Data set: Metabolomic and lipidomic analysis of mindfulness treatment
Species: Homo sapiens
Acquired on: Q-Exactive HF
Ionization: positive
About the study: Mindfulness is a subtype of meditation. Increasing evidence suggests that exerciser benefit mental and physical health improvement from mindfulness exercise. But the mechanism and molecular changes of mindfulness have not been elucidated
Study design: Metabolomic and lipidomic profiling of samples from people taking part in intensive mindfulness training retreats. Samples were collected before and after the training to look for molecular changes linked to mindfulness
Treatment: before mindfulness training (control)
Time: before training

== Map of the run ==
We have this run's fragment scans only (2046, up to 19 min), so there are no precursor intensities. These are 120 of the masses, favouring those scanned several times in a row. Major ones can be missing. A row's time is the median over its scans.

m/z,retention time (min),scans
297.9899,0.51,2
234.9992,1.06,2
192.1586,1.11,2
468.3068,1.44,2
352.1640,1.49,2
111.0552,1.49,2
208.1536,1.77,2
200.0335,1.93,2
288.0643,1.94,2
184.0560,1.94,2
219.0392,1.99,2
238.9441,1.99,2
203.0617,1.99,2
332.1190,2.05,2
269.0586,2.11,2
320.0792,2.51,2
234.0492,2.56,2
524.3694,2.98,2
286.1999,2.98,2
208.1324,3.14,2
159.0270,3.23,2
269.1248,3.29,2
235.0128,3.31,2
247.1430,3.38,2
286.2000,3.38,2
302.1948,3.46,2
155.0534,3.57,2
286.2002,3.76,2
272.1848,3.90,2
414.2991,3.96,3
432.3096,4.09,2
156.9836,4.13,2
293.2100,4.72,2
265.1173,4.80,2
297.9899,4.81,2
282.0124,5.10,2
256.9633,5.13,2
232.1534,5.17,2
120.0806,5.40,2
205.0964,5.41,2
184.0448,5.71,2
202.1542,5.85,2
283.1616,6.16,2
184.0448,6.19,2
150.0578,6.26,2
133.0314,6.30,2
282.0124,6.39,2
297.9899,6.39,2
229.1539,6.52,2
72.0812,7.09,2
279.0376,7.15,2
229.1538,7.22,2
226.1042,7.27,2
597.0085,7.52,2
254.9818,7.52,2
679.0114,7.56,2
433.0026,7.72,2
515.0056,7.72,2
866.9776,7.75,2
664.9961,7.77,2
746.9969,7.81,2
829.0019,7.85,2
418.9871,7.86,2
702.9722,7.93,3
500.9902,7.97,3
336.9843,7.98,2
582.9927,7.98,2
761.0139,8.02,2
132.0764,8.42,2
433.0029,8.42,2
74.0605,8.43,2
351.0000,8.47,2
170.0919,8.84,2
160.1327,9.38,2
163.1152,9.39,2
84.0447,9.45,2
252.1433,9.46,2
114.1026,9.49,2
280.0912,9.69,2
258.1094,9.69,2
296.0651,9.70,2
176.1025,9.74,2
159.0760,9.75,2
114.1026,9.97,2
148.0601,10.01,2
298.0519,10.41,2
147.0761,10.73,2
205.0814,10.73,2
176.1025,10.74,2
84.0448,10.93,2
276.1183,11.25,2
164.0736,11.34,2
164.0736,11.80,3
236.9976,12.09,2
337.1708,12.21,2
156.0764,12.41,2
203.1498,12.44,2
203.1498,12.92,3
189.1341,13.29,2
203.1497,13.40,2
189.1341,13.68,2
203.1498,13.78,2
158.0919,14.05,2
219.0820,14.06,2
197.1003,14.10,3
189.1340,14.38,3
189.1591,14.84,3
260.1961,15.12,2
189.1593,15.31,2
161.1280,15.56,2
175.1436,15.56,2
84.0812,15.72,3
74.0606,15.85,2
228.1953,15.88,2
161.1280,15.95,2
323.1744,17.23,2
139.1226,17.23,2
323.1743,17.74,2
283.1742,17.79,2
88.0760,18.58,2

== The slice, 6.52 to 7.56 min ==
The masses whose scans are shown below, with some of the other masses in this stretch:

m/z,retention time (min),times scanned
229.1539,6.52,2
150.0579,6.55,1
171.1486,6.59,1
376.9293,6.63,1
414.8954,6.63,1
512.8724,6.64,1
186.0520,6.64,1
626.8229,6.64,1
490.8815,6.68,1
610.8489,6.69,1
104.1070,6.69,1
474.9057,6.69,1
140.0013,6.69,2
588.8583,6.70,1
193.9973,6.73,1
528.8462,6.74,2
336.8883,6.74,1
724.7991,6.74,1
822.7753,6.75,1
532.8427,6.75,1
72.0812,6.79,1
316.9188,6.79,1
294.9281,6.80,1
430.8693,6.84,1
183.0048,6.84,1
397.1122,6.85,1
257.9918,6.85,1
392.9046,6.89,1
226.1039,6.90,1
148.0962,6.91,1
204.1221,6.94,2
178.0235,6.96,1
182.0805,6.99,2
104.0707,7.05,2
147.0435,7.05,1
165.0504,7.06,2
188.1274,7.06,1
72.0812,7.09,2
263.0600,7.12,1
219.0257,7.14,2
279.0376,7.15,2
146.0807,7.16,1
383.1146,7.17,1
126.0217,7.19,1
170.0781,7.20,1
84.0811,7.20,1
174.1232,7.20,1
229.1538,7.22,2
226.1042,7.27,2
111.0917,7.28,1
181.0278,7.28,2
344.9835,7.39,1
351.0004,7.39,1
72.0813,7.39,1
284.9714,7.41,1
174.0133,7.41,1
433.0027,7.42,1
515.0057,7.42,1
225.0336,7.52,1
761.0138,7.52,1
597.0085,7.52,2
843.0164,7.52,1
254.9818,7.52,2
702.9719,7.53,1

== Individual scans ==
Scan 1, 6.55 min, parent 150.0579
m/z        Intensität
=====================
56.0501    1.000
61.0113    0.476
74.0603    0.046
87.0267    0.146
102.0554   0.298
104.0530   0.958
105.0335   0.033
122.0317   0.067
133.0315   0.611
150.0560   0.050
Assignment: C5H11NO2S, seen as [M+H]+. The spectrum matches Methionine, CSCCC(N)C(=O)O (MSI level 2). Class: Organic acids and derivatives / Carboxylic acids and derivatives.
Annotated peaks: 56.0501 C3H6N+ (C2H6O2S lost) | 61.0113 C2H5S+ (C3H7NO2 lost) | 74.0603 C3H8NO+ (C2H4OS lost) | 87.0267 C4H7S+ (CH5NO2 lost) | 102.0554 C4H8NO2+ (CH4S lost) | 104.0530 C4H10NS+ (CH2O2 lost) | 133.0315 C5H9O2S+ (NH3 lost)

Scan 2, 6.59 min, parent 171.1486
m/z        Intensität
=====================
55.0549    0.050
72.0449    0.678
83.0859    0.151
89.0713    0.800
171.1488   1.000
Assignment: C9H19N2O+; most likely C9H18N2O as [M+H]+. No structure assigned.
Annotated peaks: 55.0549 C4H7+ | 72.0449 C3H6NO+ (C6H13N lost) | 83.0859 C6H11+ (C3H8N2O lost) | 89.0713 C3H9N2O+ (C6H10 lost) | 171.1488 precursor
Ranked candidates for C9H18N2O [M+H]+: 0.28 3-Cyclohexyl-1,1-dimethylurea, CN(C)C(=O)NC1CCCCC1 | 0.72 none of these

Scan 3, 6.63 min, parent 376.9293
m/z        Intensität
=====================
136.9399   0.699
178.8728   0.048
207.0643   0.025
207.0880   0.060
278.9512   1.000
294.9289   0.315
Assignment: Reads as inorganic or metal-containing ion.

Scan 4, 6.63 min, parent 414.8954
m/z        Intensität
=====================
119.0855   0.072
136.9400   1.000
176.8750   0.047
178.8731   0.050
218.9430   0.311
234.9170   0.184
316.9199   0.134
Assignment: Losses from the precursor: H3PO4 to 316.9199. Fragments with one fitting formula: 119.0855 C9H11+. No confident formula. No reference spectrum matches.

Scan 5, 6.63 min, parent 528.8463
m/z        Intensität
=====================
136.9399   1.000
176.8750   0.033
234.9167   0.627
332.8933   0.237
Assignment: Reads as inorganic or metal-containing ion.

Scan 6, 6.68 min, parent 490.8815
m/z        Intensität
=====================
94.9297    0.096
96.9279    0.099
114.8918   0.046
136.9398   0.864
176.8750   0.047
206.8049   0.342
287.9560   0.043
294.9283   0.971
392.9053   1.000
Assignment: Best ion formula, uncertain: C6H15NaO12P3S3+.

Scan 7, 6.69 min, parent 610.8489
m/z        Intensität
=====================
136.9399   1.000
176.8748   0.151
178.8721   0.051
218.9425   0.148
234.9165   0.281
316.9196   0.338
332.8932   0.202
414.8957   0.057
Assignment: Reads as inorganic or metal-containing ion.

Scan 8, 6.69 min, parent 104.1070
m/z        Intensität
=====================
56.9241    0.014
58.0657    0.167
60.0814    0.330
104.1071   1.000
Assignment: Best ion formula, uncertain: C5H14NO+.
Annotated peaks: 58.0657 C3H8N+ (C2H6O lost) | 60.0814 C3H10N+ (C2H4O lost) | 104.1071 precursor

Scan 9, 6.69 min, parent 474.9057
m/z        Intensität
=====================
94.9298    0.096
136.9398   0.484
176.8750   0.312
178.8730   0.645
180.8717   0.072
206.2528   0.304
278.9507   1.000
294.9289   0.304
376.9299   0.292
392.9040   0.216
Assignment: Reads as inorganic or metal-containing ion.

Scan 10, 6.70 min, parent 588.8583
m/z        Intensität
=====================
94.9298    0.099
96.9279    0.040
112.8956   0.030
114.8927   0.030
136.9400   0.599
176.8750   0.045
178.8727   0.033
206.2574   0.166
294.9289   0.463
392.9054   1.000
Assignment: Reads as inorganic or metal-containing ion.

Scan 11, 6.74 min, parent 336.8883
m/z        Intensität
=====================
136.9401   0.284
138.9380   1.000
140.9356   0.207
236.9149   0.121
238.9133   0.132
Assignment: Reads as inorganic or metal-containing ion.

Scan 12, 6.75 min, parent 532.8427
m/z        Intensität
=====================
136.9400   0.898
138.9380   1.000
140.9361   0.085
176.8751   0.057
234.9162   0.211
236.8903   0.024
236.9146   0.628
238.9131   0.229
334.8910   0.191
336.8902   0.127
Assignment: Reads as inorganic or metal-containing ion.

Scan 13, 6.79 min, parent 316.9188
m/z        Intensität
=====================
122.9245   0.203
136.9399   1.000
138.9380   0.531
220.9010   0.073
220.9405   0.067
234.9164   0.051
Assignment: Reads as inorganic or metal-containing ion.

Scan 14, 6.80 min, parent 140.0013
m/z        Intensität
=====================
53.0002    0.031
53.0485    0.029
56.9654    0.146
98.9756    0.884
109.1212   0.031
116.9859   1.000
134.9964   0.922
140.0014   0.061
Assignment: Reads as inorganic or metal-containing ion.

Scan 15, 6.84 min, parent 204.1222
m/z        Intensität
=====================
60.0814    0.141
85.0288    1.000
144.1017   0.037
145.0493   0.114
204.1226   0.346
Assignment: Ion formula C9H18NO4+; adduct and structure open. Likely class: Carboxylic acids and derivatives.
Annotated peaks: 60.0814 C3H10N+ | 85.0288 C4H5O2+ | 145.0493 C6H9O4+ (C3H9N lost) | 204.1226 precursor

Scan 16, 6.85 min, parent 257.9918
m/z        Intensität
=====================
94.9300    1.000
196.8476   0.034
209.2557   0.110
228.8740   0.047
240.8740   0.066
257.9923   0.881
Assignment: Reads as inorganic or metal-containing ion.

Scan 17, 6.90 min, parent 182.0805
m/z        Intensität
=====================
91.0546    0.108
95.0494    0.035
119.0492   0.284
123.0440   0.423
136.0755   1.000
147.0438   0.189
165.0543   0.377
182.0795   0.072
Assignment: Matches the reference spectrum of Tyrosine. Formula C9H11NO3, ion [M+H]+, structure NC(Cc1ccc(O)cc1)C(=O)O.
Annotated peaks: 91.0546 C7H7+ (C2H5NO3 lost) | 95.0494 C6H7O+ (C3H5NO2 lost) | 119.0492 C8H7O+ (CH5NO2 lost) | 123.0440 C7H7O2+ (C2H5NO lost) | 136.0755 C8H10NO+ (CH2O2 lost) | 147.0438 C9H7O2+ (H2O + NH3 lost) | 165.0543 C9H9O3+ (NH3 lost) | 182.0795 precursor

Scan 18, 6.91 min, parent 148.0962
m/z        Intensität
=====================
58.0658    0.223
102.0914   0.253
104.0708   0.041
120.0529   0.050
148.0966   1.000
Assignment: Ion formula C6H14NO3+; adduct and structure open. Likely class: Carboxylic acids and derivatives.
Annotated peaks: 58.0658 C3H8N+ (C3H6O3 lost) | 102.0914 C5H12NO+ (CH2O2 lost) | 104.0708 C4H10NO2+ (C2H4O lost) | 148.0966 precursor

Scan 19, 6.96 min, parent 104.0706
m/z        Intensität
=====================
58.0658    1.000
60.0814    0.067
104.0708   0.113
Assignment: C4H10NO2+; most likely C4H9NO2 as [M+H]+. No structure assigned. Likely class: Carboxylic acids and derivatives.
Annotated peaks: 58.0658 C3H8N+ (CH2O2 lost) | 60.0814 C3H10N+ (CO2 lost) | 104.0708 precursor
Ranked candidates for C4H9NO2 [M+H]+: 0.14 2-aminobutyric acid, CCC(N)C(=O)O | 0.04 Dimethylglycine, CN(C)CC(=O)O | 0.03 N-Ethylglycine, CCNCC(=O)O | 0.79 none of these

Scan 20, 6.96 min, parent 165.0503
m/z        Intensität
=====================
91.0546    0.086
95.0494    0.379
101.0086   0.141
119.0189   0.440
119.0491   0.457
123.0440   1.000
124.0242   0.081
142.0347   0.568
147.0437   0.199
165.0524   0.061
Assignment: Likely magnesium adduct ion: MgC6H9N2O2+.

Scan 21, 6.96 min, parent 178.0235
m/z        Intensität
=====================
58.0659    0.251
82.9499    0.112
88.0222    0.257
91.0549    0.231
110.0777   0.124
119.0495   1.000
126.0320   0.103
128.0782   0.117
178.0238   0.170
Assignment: No confident formula. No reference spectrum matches.

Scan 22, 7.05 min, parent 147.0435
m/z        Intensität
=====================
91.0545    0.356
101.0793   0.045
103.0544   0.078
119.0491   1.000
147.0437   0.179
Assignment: Ion formula C9H7O2+; adduct and structure open. Possibly formed in the source.
Annotated peaks: 91.0545 C7H7+ (C2O2 lost) | 103.0544 C8H7+ (CO2 lost) | 119.0491 C8H7O+ (CO lost) | 147.0437 precursor

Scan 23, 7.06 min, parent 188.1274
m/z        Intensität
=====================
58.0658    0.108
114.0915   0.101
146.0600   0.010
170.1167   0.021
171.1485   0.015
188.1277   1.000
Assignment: C9H18NO3+; most likely C9H17NO3 as [M+H]+. No structure assigned.
Annotated peaks: 58.0658 C3H8N+ | 114.0915 C6H12NO+ (C3H6O2 lost) | 170.1167 C9H16NO2+ (H2O lost) | 188.1277 precursor

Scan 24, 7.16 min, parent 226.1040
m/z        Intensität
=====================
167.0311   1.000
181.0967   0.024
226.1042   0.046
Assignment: Best ion formula, uncertain: C9H17NNaO4+.
Annotated peaks: 167.0311 C6H8NaO4+ (C3H9N lost) | 226.1042 precursor

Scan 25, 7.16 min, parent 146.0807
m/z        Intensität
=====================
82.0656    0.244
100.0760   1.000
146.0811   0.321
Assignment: C6H12NO3+; most likely C6H11NO3 as [M+H]+. No structure assigned. Likely class: Carboxylic acids and derivatives.
Annotated peaks: 82.0656 C5H8N+ (CH2O2 + H2O lost) | 100.0760 C5H10NO+ (CH2O2 lost) | 146.0811 precursor
Ranked candidates for C6H11NO3 [M+H]+: 0.30 CN1CC(O)CC1C(=O)O | 0.09 O=C(O)C1CCC(O)CN1 | 0.61 none of these

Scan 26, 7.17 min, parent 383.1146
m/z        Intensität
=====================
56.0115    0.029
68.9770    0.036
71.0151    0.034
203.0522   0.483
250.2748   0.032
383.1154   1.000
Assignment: Best ion formula, uncertain: C12H24NaO12+. Likely class: Fatty Acyls.
Annotated peaks: 203.0522 C6H12NaO6+ | 383.1154 precursor

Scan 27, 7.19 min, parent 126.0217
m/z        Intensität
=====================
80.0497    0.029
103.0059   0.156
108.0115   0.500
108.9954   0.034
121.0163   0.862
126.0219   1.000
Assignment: Ion formula C2H8NO3S+; adduct and structure open.

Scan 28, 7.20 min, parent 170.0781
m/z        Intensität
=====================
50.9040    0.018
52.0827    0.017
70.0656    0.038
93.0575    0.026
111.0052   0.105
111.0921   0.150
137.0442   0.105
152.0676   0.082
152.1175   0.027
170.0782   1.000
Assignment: Losses from the precursor: H2O to 152.0676, C3H9N to 111.0052. Fragments with one fitting formula: 70.0656 C4H8N+. Possible markers: 70.0656 (proline immonium). No confident formula. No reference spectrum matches.

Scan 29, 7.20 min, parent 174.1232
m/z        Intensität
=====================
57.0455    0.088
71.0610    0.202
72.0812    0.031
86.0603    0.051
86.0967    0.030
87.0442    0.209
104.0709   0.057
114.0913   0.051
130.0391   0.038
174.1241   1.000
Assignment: C7H16N3O2+; most likely C7H15N3O2 as [M+H]+. No structure assigned. Likely class: Carboxylic acids and derivatives.
Annotated peaks: 57.0455 C2H5N2+ | 71.0610 C3H7N2+ | 72.0812 C4H10N+ | 86.0603 C4H8NO+ (C3H8N2O lost) | 86.0967 C5H12N+ (C2H4N2O2 lost) | 87.0442 C4H7O2+ (C3H9N3 lost) | 104.0709 C4H10NO2+ (C3H6N2 lost) | 114.0913 C6H12NO+ (CH4N2O lost) | 174.1241 precursor
Ranked candidates for C7H15N3O2 [M+H]+: 0.21 CN=C(NC)NCCCC(=O)O (in silico) | 0.79 none of these

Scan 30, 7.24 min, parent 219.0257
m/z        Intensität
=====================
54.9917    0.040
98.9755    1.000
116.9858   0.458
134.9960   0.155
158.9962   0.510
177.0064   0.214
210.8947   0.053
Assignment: Likely calcium adduct ion: CaC3H12N2O5Na+.

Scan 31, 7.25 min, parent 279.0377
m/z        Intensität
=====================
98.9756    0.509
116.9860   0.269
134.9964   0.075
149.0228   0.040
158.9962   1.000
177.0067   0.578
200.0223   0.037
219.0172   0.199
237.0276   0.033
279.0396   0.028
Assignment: Reads as metal adduct ion.

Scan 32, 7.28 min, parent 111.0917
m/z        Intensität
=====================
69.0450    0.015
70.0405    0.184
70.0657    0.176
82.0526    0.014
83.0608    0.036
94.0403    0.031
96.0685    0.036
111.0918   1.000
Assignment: Best ion formula, uncertain: C6H11N2+.
Annotated peaks: 69.0450 C3H5N2+ (C3H6 lost) | 70.0657 C4H8N+ (C2H3N lost) | 83.0608 C4H7N2+ (C2H4 lost) | 111.0918 precursor

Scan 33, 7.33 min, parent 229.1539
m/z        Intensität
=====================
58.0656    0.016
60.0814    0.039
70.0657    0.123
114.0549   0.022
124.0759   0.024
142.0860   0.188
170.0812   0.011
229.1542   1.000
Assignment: Tentatively Tmap, CC(C(=O)N1CCCC1C(=O)[O-])[N+](C)(C)C or a related isomer (C11H21N2O3, [M]+). Likely class: Carboxylic acids and derivatives.
Annotated peaks: 58.0656 C3H8N+ | 60.0814 C3H10N+ | 70.0657 C4H8N+ | 114.0549 C5H8NO2+ | 124.0759 C7H10NO+ | 142.0860 C7H12NO2+ (C4H9NO lost) | 170.0812 C8H12NO3+ (C3H9N lost) | 229.1542 precursor
Ranked candidates for C11H20N2O3 [M]+: 0.41 Tmap, CC(C(=O)N1CCCC1C(=O)[O-])[N+](C)(C)C | 0.59 none of these

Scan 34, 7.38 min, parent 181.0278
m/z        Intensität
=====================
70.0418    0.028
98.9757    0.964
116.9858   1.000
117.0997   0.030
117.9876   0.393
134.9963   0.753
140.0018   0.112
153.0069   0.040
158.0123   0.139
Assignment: Reads as inorganic or metal-containing ion.

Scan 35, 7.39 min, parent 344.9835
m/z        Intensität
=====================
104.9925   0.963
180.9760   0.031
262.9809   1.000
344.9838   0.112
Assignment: Formula candidates: C7H7N4NaO9P+, score 0.12. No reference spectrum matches.

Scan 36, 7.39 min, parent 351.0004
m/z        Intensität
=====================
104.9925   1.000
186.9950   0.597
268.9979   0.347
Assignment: Likely salt cluster ion: C8H12O8Na5+.

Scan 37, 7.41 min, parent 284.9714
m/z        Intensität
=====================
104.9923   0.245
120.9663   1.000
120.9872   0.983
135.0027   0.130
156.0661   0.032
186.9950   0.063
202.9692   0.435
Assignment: Reads as inorganic or metal-containing ion.

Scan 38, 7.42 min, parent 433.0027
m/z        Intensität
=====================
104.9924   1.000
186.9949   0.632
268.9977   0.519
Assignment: Likely salt cluster ion: C10H15O10Na6+.

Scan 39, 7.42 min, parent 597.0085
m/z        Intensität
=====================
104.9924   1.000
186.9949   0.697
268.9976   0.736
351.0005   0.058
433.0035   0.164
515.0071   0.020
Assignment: Likely salt cluster ion: C14H21O14Na8+.

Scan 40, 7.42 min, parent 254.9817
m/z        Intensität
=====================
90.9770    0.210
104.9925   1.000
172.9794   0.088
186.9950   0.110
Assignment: Likely salt cluster ion: C5H7O6Na4+.

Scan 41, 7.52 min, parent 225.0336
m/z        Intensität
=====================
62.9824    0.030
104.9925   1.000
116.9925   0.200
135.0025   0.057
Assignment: Formula candidates: C7H14O4PS+, score 0.25. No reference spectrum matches.

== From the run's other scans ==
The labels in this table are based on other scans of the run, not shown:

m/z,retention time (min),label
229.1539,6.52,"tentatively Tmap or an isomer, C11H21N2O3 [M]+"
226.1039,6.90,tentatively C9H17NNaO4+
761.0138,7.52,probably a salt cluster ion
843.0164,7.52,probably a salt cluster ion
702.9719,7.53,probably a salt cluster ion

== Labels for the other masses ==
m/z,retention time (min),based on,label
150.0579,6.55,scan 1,"putatively Methionine, C5H11NO2S [M+H]+"
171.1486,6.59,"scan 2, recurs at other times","probably C9H18N2O [M+H]+ (perhaps background, or a peak's tail)"
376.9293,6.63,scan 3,probably an inorganic or metal-containing ion
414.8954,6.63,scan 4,unknown
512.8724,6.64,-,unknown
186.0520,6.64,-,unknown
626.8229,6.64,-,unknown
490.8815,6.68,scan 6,tentatively C6H15NaO12P3S3+
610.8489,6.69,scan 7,probably an inorganic or metal-containing ion
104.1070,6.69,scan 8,tentatively C5H14NO+
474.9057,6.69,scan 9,probably an inorganic or metal-containing ion
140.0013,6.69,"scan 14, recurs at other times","probably an inorganic or metal-containing ion (perhaps background, or a peak's tail)"
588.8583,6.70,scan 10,probably an inorganic or metal-containing ion
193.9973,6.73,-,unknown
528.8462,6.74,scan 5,probably an inorganic or metal-containing ion
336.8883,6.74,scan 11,probably an inorganic or metal-containing ion
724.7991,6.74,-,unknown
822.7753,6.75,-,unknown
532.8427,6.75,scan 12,probably an inorganic or metal-containing ion
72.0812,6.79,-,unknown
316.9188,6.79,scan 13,probably an inorganic or metal-containing ion
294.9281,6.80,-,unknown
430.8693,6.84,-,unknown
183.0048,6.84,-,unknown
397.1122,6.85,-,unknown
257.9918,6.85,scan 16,probably an inorganic or metal-containing ion
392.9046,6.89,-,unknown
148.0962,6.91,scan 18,C6H14NO3+
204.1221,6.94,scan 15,C9H18NO4+
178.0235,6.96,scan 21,unknown
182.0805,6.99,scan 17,"putatively Tyrosine, C9H11NO3 [M+H]+"
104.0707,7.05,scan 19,probably C4H9NO2 [M+H]+
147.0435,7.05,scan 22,C9H7O2+
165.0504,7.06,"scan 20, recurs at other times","probably a magnesium adduct ion (perhaps background, or a peak's tail)"
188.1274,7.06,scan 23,probably C9H17NO3 [M+H]+
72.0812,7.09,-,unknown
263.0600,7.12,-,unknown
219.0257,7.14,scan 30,probably a calcium adduct ion
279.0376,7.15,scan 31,probably a metal adduct ion
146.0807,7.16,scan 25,probably C6H11NO3 [M+H]+
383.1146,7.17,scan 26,tentatively C12H24NaO12+
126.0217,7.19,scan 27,probably C2H8NO3S+
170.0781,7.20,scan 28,unknown
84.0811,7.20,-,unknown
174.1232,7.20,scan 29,probably C7H15N3O2 [M+H]+
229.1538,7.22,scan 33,"tentatively Tmap or an isomer, C11H21N2O3 [M]+"
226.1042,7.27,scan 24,tentatively C9H17NNaO4+
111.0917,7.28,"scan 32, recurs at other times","tentatively C6H11N2+ (perhaps background, or a peak's tail)"
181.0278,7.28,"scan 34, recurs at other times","probably an inorganic or metal-containing ion (perhaps background, or a peak's tail)"
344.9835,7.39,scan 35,unknown
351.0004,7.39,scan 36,probably a salt cluster ion
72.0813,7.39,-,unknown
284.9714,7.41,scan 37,probably an inorganic or metal-containing ion
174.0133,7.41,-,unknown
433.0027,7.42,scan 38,probably a salt cluster ion
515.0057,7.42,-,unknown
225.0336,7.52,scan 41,unknown
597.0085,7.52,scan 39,probably a salt cluster ion
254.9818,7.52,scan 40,probably a salt cluster ion